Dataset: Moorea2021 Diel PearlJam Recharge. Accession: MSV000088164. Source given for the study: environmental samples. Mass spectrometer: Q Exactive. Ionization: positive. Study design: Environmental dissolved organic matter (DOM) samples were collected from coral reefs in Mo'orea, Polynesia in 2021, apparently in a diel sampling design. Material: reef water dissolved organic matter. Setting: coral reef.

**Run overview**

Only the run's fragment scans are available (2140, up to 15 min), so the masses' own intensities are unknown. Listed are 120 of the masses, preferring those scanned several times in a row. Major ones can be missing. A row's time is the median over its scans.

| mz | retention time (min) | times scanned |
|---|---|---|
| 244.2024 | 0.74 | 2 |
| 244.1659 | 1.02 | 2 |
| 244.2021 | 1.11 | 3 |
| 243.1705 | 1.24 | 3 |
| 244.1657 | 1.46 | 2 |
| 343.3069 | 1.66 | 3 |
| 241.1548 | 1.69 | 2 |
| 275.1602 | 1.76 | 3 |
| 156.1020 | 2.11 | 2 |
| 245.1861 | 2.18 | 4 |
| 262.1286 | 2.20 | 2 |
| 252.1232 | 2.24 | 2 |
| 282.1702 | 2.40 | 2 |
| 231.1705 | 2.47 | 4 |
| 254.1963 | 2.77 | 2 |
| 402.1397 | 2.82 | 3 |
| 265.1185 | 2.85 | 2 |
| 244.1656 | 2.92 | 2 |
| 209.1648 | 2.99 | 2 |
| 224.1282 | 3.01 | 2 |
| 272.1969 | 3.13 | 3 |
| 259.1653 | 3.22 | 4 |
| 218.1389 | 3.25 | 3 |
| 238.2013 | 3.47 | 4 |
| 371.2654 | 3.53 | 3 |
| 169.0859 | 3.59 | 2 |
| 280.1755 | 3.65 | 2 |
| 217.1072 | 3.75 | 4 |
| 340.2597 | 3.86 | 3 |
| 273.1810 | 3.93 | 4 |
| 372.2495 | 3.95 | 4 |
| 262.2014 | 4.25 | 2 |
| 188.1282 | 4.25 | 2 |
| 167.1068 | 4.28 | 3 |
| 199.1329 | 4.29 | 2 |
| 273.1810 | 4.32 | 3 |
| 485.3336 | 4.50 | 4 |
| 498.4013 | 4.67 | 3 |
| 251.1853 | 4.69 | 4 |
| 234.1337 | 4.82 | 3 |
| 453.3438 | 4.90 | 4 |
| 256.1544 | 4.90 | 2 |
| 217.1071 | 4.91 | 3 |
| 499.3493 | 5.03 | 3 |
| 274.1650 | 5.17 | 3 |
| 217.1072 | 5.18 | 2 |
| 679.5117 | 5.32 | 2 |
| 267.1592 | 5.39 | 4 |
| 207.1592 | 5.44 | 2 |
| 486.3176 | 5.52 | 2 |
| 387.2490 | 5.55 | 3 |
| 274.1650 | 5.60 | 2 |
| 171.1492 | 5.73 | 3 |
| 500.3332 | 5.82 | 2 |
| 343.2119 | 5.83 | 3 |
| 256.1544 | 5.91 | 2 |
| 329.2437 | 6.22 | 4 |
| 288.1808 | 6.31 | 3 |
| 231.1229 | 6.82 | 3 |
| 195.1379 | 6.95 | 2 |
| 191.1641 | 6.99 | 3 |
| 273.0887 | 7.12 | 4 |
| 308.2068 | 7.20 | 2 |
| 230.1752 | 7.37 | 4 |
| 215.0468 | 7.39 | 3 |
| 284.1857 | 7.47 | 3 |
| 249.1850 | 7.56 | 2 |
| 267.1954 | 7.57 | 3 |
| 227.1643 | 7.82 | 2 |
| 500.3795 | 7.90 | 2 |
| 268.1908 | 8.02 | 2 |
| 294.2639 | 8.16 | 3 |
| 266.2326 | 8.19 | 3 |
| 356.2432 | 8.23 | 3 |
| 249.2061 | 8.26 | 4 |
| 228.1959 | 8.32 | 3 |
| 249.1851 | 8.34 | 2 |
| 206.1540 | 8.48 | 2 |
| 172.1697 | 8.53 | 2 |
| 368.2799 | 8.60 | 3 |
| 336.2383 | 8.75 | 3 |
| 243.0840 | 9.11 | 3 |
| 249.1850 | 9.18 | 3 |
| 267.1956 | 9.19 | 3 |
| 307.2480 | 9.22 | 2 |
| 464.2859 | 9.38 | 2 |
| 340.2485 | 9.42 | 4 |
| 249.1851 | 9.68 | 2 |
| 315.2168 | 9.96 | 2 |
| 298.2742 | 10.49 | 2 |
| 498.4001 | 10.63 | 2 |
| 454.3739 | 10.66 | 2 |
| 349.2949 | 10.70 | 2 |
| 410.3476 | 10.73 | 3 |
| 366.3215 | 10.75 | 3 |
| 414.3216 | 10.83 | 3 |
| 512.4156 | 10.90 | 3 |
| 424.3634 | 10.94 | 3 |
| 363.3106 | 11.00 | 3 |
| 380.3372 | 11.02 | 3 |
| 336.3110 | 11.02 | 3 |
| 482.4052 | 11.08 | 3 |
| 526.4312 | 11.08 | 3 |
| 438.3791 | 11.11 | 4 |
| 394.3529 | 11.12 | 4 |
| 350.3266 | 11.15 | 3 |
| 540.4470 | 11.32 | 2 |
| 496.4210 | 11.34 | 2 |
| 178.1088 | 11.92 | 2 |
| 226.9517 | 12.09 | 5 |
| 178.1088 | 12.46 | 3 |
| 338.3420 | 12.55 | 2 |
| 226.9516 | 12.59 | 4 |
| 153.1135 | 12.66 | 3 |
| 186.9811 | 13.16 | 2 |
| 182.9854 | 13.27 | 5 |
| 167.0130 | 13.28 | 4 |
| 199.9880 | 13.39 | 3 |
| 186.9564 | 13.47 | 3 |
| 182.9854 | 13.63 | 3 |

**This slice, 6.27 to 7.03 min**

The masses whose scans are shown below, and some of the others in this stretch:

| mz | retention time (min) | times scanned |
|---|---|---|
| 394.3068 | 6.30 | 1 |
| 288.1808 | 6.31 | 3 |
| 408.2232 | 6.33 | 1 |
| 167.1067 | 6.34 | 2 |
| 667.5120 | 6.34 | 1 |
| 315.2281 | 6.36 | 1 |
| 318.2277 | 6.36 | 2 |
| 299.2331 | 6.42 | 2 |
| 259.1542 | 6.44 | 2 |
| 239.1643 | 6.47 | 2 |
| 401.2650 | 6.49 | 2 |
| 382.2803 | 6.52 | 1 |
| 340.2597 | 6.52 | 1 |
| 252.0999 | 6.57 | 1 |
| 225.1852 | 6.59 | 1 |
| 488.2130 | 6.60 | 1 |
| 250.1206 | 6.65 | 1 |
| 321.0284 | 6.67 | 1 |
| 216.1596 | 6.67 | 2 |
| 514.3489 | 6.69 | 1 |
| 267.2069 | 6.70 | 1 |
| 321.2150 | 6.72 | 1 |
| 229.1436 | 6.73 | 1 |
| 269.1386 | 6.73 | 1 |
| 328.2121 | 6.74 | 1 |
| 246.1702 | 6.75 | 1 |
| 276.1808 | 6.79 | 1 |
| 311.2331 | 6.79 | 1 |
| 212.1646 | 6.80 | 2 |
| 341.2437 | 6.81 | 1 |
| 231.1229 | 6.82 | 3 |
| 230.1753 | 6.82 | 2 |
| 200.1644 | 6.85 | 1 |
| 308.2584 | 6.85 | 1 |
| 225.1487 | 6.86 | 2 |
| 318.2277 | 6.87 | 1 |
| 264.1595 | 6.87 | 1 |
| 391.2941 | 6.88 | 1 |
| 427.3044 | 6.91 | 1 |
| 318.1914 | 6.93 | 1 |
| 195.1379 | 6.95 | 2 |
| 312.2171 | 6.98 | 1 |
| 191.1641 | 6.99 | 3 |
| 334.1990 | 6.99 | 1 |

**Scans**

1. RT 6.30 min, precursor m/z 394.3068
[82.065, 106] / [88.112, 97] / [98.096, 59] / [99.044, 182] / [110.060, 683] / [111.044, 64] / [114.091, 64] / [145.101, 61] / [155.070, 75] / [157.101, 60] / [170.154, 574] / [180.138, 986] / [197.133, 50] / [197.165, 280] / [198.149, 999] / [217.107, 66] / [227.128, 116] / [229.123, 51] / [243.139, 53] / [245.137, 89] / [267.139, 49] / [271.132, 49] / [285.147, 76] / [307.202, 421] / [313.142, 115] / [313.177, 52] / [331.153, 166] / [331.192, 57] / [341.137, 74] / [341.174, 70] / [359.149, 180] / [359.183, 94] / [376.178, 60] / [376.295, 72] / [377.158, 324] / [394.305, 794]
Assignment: Composition C22H40N3O3+; not identified further. (p = 0.97).
Annotated peaks:
- 394.305 = C22H40N3O3+ precursor
- 307.202 = C17H27N2O3+
- 198.149 = C11H20NO2+
- 197.165 = C11H21N2O+
- 197.133 = C15H17+
- 180.138 = C11H18NO+
- 170.154 = C10H20NO+
- 157.101 = C12H13+
- 155.070 = C8H11O3+
- 145.101 = C11H13+
- 114.091 = C6H12NO+
- 111.044 = C6H7O2+
- 110.060 = C6H8NO+
- 99.044 = C5H7O2+
- 98.096 = C6H12N+
- 88.112 = C5H14N+
- 82.065 = C5H8N+

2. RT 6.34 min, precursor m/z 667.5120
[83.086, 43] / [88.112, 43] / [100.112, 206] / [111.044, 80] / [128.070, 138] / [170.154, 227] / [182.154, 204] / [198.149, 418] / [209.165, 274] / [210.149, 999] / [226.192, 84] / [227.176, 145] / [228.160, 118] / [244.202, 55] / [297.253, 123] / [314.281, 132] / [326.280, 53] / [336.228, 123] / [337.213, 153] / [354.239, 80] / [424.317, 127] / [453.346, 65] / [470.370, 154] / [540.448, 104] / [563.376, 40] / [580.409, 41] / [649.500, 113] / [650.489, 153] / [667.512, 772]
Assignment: Ion C35H67N6O6+, likely [M+H]+ of C35H66N6O6; structure open. (p = 0.96).
Annotated peaks:
- 667.512 = C35H67N6O6+ precursor
- 649.500 = C35H65N6O5+
- 580.409 = C30H54N5O6+
- 540.448 = C29H58N5O4+
- 470.370 = C24H48N5O4+
- 424.317 = C23H42N3O4+
- 354.239 = C18H32N3O4+
- 336.228 = C18H30N3O3+
- 326.280 = C18H36N3O2+
- 314.281 = C17H36N3O2+
- 244.202 = C12H26N3O2+
- 228.160 = C12H22NO3+
- 227.176 = C12H23N2O2+
- 226.192 = C12H24N3O+
- 210.149 = C12H20NO2+
- 209.165 = C12H21N2O+
- 198.149 = C11H20NO2+
- 182.154 = C11H20NO+
- 170.154 = C10H20NO+
- 128.070 = C6H10NO2+
- 111.044 = C6H7O2+
- 100.112 = C6H14N+
- 88.112 = C5H14N+
- 83.086 = C6H11+

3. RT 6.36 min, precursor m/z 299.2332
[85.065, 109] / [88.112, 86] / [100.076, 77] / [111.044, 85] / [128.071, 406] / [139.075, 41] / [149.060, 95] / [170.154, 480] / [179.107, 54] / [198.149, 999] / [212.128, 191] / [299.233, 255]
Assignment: Ion C16H31N2O3+, likely [M+H]+ of C16H30N2O3; structure open. (p = 0.93).
Annotated peaks:
- 299.233 = C16H31N2O3+ precursor
- 212.128 = C11H18NO3+
- 198.149 = C11H20NO2+
- 170.154 = C10H20NO+
- 149.060 = C9H9O2+
- 139.075 = C8H11O2+
- 128.071 = C6H10NO2+
- 111.044 = C6H7O2+
- 100.076 = C5H10NO+
- 88.112 = C5H14N+
- 85.065 = C5H9O+

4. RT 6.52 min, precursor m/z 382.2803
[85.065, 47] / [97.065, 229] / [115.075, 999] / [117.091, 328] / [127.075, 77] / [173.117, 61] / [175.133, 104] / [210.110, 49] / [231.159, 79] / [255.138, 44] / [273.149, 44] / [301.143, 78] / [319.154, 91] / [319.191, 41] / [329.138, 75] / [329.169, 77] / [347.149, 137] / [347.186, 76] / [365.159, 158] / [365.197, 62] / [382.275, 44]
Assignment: Ion C18H40NO7+, likely [M+NH4]+ of C18H36O7; structure open. (p = 0.90). Likely class: Organooxygen compounds.
Possible structures for C18H36O7 [M+NH4]+ (probability):
- CC(O)COC(C)COC(C)COC(C)COC(C)COCC1CO1 (in silico) (0.07)
- CC(O)COC(C)COCC(C)OCC(C)OCC1COC(C)(C)O1 (0.04)
- CC(=O)COCC(C)OCC(C)OCC(C)OCC(C)OCC(C)O (in silico) (0.03)
- other (0.86)
Annotated peaks:
- 175.133 = C9H19O3+
- 173.117 = C9H17O3+
- 127.075 = C7H11O2+
- 117.091 = C6H13O2+
- 115.075 = C6H11O2+
- 97.065 = C6H9O+
- 85.065 = C5H9O+

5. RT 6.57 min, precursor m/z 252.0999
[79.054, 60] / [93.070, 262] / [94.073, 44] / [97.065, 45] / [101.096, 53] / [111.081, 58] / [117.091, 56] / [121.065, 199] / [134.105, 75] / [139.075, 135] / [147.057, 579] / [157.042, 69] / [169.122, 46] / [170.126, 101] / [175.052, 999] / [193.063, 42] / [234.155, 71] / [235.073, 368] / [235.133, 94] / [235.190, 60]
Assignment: Ion C10H19ClNO4+, likely [M+NH4]+ of C10H15ClO4; structure open. (p = 0.96).
Annotated peaks:
- 235.073 = C10H16ClO4+
- 193.063 = C8H14ClO3+
- 175.052 = C8H12ClO2+
- 169.122 = C10H17O2+
- 157.042 = C8H10ClO+
- 147.057 = C7H12ClO+
- 139.075 = C8H11O2+
- 121.065 = C8H9O+
- 117.091 = C6H13O2+
- 111.081 = C7H11O+
- 101.096 = C6H13O+
- 97.065 = C6H9O+
- 93.070 = C7H9+
- 79.054 = C6H7+

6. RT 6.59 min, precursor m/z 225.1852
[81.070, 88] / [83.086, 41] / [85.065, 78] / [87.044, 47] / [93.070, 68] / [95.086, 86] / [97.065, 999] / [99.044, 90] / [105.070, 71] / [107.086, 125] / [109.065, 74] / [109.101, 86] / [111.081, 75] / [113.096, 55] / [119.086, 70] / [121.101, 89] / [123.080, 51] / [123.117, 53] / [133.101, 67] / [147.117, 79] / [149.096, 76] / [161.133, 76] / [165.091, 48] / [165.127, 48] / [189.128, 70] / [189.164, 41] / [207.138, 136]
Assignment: Composition C14H25O2+; not identified further. (p = 0.97).
Annotated peaks:
- 189.164 = C14H21+
- 165.127 = C11H17O+
- 161.133 = C12H17+
- 147.117 = C11H15+
- 123.117 = C9H15+
- 123.080 = C8H11O+
- 121.101 = C9H13+
- 119.086 = C9H11+
- 113.096 = C7H13O+
- 111.081 = C7H11O+
- 109.101 = C8H13+
- 109.065 = C7H9O+
- 107.086 = C8H11+
- 105.070 = C8H9+
- 99.044 = C5H7O2+
- 97.065 = C6H9O+
- 95.086 = C7H11+
- 93.070 = C7H9+
- 87.044 = C4H7O2+
- 85.065 = C5H9O+
- 83.086 = C6H11+
- 81.070 = C6H9+

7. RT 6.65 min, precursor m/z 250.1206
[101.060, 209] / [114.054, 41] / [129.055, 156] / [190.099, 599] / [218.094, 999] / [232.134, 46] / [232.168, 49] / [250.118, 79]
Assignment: Ion C11H21ClNO3+, likely [M+H]+ of C11H20ClNO3; structure open. (p = 0.96). Likely class: Fatty Acyls.
Annotated peaks:
- 250.118 = C11H21ClNO3+ precursor
- 218.094 = C10H17ClNO2+
- 190.099 = C9H17ClNO+
- 129.055 = C6H9O3+
- 114.054 = C5H8NO2+
- 101.060 = C5H9O2+

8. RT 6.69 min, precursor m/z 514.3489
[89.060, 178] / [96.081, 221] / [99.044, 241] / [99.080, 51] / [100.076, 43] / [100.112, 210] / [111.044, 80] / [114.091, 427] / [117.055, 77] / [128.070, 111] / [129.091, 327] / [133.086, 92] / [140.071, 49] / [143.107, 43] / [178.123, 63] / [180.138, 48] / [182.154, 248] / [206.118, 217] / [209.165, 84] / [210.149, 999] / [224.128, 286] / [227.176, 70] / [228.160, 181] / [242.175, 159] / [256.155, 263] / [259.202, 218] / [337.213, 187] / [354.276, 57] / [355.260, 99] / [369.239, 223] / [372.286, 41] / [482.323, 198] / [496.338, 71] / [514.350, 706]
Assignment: Ion C26H48N3O7+, likely [M+H]+ of C26H47N3O7; structure open. (p = 0.99). Likely class: Fatty Acyls.
Possible structures for C26H47N3O7 [M+H]+ (probability):
- COC(=O)CCCCCNC(=O)CCCCCNC(=O)CCCCCNC(=O)CCCCC(=O)OC (0.46)
- other (0.54)
Annotated peaks:
- 514.350 = C26H48N3O7+ precursor
- 496.338 = C26H46N3O6+
- 482.323 = C25H44N3O6+
- 372.286 = C19H38N3O4+
- 369.239 = C19H33N2O5+
- 355.260 = C19H35N2O4+
- 354.276 = C19H36N3O3+
- 337.213 = C18H29N2O4+
- 259.202 = C13H27N2O3+
- 256.155 = C13H22NO4+
- 242.175 = C13H24NO3+
- 228.160 = C12H22NO3+
- 227.176 = C12H23N2O2+
- 224.128 = C12H18NO3+
- 210.149 = C12H20NO2+
- 209.165 = C12H21N2O+
- 206.118 = C12H16NO2+
- 182.154 = C11H20NO+
- 180.138 = C11H18NO+
- 178.123 = C11H16NO+
- 143.107 = C8H15O2+
- 140.071 = C7H10NO2+
- 129.091 = C7H13O2+
- 128.070 = C6H10NO2+
- 117.055 = C5H9O3+
- 114.091 = C6H12NO+
- 111.044 = C6H7O2+
- 100.112 = C6H14N+
- 100.076 = C5H10NO+
- 99.080 = C6H11O+
- 99.044 = C5H7O2+
- 96.081 = C6H10N+

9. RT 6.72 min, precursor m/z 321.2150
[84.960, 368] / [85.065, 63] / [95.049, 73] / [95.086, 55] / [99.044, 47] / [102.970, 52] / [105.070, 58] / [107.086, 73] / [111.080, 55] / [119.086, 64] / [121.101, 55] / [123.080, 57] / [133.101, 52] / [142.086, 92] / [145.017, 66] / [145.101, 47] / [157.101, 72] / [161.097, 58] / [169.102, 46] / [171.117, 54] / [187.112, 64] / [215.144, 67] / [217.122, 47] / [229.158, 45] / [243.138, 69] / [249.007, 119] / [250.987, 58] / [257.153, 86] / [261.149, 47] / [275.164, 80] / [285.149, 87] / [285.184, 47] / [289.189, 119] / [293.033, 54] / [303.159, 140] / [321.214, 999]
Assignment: Neutral losses: CH4O to 289.189. Fragments with one fitting formula: 142.086 C7H12NO2+, 123.080 C8H11O+, 121.101 C9H13+, 119.086 C9H11+, 111.080 C7H11O+, 107.086 C8H11+, 105.070 C8H9+, 99.044 C5H7O2+, 95.086 C7H11+, 95.049 C6H7O+, 85.065 C5H9O+.

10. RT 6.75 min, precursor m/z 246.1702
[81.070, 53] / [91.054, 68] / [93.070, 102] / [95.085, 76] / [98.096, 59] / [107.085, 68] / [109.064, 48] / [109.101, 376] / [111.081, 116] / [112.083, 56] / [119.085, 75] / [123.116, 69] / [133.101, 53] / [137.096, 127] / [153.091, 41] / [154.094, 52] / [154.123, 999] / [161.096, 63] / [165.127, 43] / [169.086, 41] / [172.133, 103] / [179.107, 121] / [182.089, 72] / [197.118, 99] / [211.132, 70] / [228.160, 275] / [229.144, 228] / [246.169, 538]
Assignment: Composition C12H24NO4+; not identified further. (p = 1.00).
Annotated peaks:
- 246.169 = C12H24NO4+ precursor
- 229.144 = C12H21O4+
- 228.160 = C12H22NO3+
- 211.132 = C12H19O3+
- 197.118 = C11H17O3+
- 179.107 = C11H15O2+
- 172.133 = C9H18NO2+
- 169.086 = C9H13O3+
- 165.127 = C11H17O+
- 161.096 = C11H13O+
- 154.123 = C9H16NO+
- 153.091 = C9H13O2+
- 137.096 = C9H13O+
- 133.101 = C10H13+
- 123.116 = C9H15+
- 119.085 = C9H11+
- 111.081 = C7H11O+
- 109.101 = C8H13+
- 109.064 = C7H9O+
- 107.085 = C8H11+
- 98.096 = C6H12N+
- 95.085 = C7H11+
- 93.070 = C7H9+
- 91.054 = C7H7+
- 81.070 = C6H9+

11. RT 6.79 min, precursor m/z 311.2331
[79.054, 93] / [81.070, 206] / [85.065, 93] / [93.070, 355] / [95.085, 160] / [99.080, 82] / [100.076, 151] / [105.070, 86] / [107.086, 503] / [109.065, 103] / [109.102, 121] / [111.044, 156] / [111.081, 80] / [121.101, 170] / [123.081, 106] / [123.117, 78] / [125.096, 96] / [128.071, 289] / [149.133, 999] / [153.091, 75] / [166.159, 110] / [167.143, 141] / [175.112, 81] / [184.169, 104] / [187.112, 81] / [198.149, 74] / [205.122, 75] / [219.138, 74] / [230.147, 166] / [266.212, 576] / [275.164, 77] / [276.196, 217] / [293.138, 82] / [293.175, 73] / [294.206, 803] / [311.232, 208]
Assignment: Tentative composition C17H31N2O3+. (p = 0.84).
Annotated peaks:
- 311.232 = C17H31N2O3+ precursor
- 294.206 = C17H28NO3+
- 276.196 = C17H26NO2+
- 266.212 = C16H28NO2+
- 219.138 = C14H19O2+
- 198.149 = C11H20NO2+
- 184.169 = C11H22NO+
- 167.143 = C11H19O+
- 166.159 = C11H20N+
- 153.091 = C9H13O2+
- 149.133 = C11H17+
- 128.071 = C6H10NO2+
- 125.096 = C8H13O+
- 123.117 = C9H15+
- 123.081 = C8H11O+
- 121.101 = C9H13+
- 111.081 = C7H11O+
- 111.044 = C6H7O2+
- 109.102 = C8H13+
- 109.065 = C7H9O+
- 107.086 = C8H11+
- 105.070 = C8H9+
- 100.076 = C5H10NO+
- 99.080 = C6H11O+
- 95.085 = C7H11+
- 93.070 = C7H9+
- 85.065 = C5H9O+
- 81.070 = C6H9+
- 79.054 = C6H7+

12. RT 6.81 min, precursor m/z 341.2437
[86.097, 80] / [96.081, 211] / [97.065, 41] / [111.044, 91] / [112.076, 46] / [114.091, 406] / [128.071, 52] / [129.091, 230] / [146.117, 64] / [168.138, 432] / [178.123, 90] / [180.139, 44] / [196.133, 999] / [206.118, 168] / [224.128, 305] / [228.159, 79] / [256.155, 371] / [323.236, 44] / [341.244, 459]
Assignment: Ion C18H33N2O4+, likely [M+H]+ of C18H32N2O4; structure open. (p = 0.71).
Annotated peaks:
- 341.244 = C18H33N2O4+ precursor
- 256.155 = C13H22NO4+
- 228.159 = C12H22NO3+
- 224.128 = C12H18NO3+
- 196.133 = C11H18NO2+
- 180.139 = C11H18NO+
- 178.123 = C11H16NO+
- 168.138 = C10H18NO+
- 146.117 = C7H16NO2+
- 129.091 = C7H13O2+
- 128.071 = C6H10NO2+
- 114.091 = C6H12NO+
- 112.076 = C6H10NO+
- 111.044 = C6H7O2+
- 97.065 = C6H9O+
- 96.081 = C6H10N+
- 86.097 = C5H12N+

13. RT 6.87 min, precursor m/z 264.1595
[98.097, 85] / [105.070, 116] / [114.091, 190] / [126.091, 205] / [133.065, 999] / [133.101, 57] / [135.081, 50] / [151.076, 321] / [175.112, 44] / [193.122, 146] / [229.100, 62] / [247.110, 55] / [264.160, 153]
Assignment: Ion C15H22NO3+, likely [M+H]+ of C15H21NO3; structure open. (p = 0.72).
Annotated peaks:
- 264.160 = C15H22NO3+ precursor
- 193.122 = C12H17O2+
- 175.112 = C12H15O+
- 151.076 = C9H11O2+
- 135.081 = C9H11O+
- 133.101 = C10H13+
- 133.065 = C9H9O+
- 126.091 = C7H12NO+
- 114.091 = C6H12NO+
- 105.070 = C8H9+
- 98.097 = C6H12N+

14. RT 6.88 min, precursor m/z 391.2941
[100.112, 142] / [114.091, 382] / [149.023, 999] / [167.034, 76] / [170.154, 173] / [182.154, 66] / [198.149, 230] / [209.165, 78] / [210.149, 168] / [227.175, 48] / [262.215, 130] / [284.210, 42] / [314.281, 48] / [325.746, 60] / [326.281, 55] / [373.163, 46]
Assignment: Fragments with one fitting formula: 170.154 C10H20NO+, 114.091 C6H12NO+, 100.112 C6H14N+.

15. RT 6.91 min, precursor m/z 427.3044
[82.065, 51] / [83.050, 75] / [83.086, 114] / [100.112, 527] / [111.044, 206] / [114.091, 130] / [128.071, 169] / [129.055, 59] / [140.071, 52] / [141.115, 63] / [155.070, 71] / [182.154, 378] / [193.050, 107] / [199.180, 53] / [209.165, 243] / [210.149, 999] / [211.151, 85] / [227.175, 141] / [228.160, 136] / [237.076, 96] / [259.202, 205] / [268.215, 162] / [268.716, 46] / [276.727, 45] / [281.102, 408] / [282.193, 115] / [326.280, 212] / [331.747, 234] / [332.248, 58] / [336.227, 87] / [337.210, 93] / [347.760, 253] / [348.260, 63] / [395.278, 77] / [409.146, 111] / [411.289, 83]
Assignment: Fragments with one fitting formula: 155.070 C8H11O3+, 140.071 C7H10NO2+, 129.055 C6H9O3+, 128.071 C6H10NO2+, 114.091 C6H12NO+, 111.044 C6H7O2+, 100.112 C6H14N+, 83.086 C6H11+, 83.050 C5H7O+, 82.065 C5H8N+.

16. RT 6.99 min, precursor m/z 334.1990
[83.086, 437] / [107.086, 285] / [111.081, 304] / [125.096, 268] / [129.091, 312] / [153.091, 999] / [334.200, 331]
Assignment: Composition C17H29NNaO4+; not identified further. Another ion of the same compound would help confirm this. (p = 0.98).
Annotated peaks:
- 334.200 = C17H29NNaO4+ precursor
- 153.091 = C9H13O2+
- 129.091 = C7H13O2+
- 125.096 = C8H13O+
- 111.081 = C7H11O+
- 107.086 = C8H11+
- 83.086 = C6H11+

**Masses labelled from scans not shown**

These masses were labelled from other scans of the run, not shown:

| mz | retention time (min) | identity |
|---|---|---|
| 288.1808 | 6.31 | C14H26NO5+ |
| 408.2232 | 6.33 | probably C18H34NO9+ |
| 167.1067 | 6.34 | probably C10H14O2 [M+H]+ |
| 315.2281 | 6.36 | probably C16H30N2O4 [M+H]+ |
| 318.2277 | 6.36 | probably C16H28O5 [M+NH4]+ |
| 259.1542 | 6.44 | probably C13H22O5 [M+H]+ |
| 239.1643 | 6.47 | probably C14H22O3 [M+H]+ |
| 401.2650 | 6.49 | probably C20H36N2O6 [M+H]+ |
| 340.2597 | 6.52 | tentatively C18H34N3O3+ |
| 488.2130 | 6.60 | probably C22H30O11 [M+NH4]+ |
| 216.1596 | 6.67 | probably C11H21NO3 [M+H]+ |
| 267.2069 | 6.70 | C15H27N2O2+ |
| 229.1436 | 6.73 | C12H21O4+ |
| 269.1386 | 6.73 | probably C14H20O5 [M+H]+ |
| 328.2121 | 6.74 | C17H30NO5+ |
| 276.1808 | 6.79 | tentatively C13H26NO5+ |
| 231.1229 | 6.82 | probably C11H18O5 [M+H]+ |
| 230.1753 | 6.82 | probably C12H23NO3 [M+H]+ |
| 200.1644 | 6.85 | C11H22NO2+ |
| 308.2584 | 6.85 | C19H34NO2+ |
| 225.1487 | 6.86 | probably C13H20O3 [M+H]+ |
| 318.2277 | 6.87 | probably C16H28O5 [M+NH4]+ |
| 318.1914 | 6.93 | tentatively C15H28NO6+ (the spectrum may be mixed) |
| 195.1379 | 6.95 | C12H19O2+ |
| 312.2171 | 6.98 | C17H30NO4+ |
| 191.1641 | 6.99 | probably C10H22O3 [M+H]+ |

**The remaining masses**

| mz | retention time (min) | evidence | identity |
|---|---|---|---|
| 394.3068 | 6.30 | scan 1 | C22H40N3O3+ |
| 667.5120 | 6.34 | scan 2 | probably C35H66N6O6 [M+H]+ |
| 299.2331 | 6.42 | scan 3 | probably C16H30N2O3 [M+H]+ |
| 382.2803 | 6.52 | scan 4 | probably C18H36O7 [M+NH4]+ |
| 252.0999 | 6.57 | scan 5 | probably C10H15ClO4 [M+NH4]+ |
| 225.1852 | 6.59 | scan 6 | C14H25O2+ |
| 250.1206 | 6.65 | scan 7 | probably C11H20ClNO3 [M+H]+ |
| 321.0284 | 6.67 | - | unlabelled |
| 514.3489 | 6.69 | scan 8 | probably C26H47N3O7 [M+H]+ |
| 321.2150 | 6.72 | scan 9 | unlabelled |
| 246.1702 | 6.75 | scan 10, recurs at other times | C12H24NO4+ (perhaps background, or a peak's tail) |
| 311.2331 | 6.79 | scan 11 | tentatively C17H31N2O3+ |
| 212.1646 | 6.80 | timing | probably [M+H-H2O]+ of the molecule that gives 230.1753 (C12H23NO3) |
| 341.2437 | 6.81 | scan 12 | probably C18H32N2O4 [M+H]+ |
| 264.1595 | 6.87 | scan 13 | probably C15H21NO3 [M+H]+ |
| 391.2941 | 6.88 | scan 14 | unlabelled |
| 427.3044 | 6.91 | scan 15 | unlabelled |
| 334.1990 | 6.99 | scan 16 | probably C17H29NNaO4+ |

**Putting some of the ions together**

- At 6.82 min, 2 masses probably come from one molecule, C12H23NO3: 230.1753 [M+H]+ and 212.1646 [M+H-H2O]+.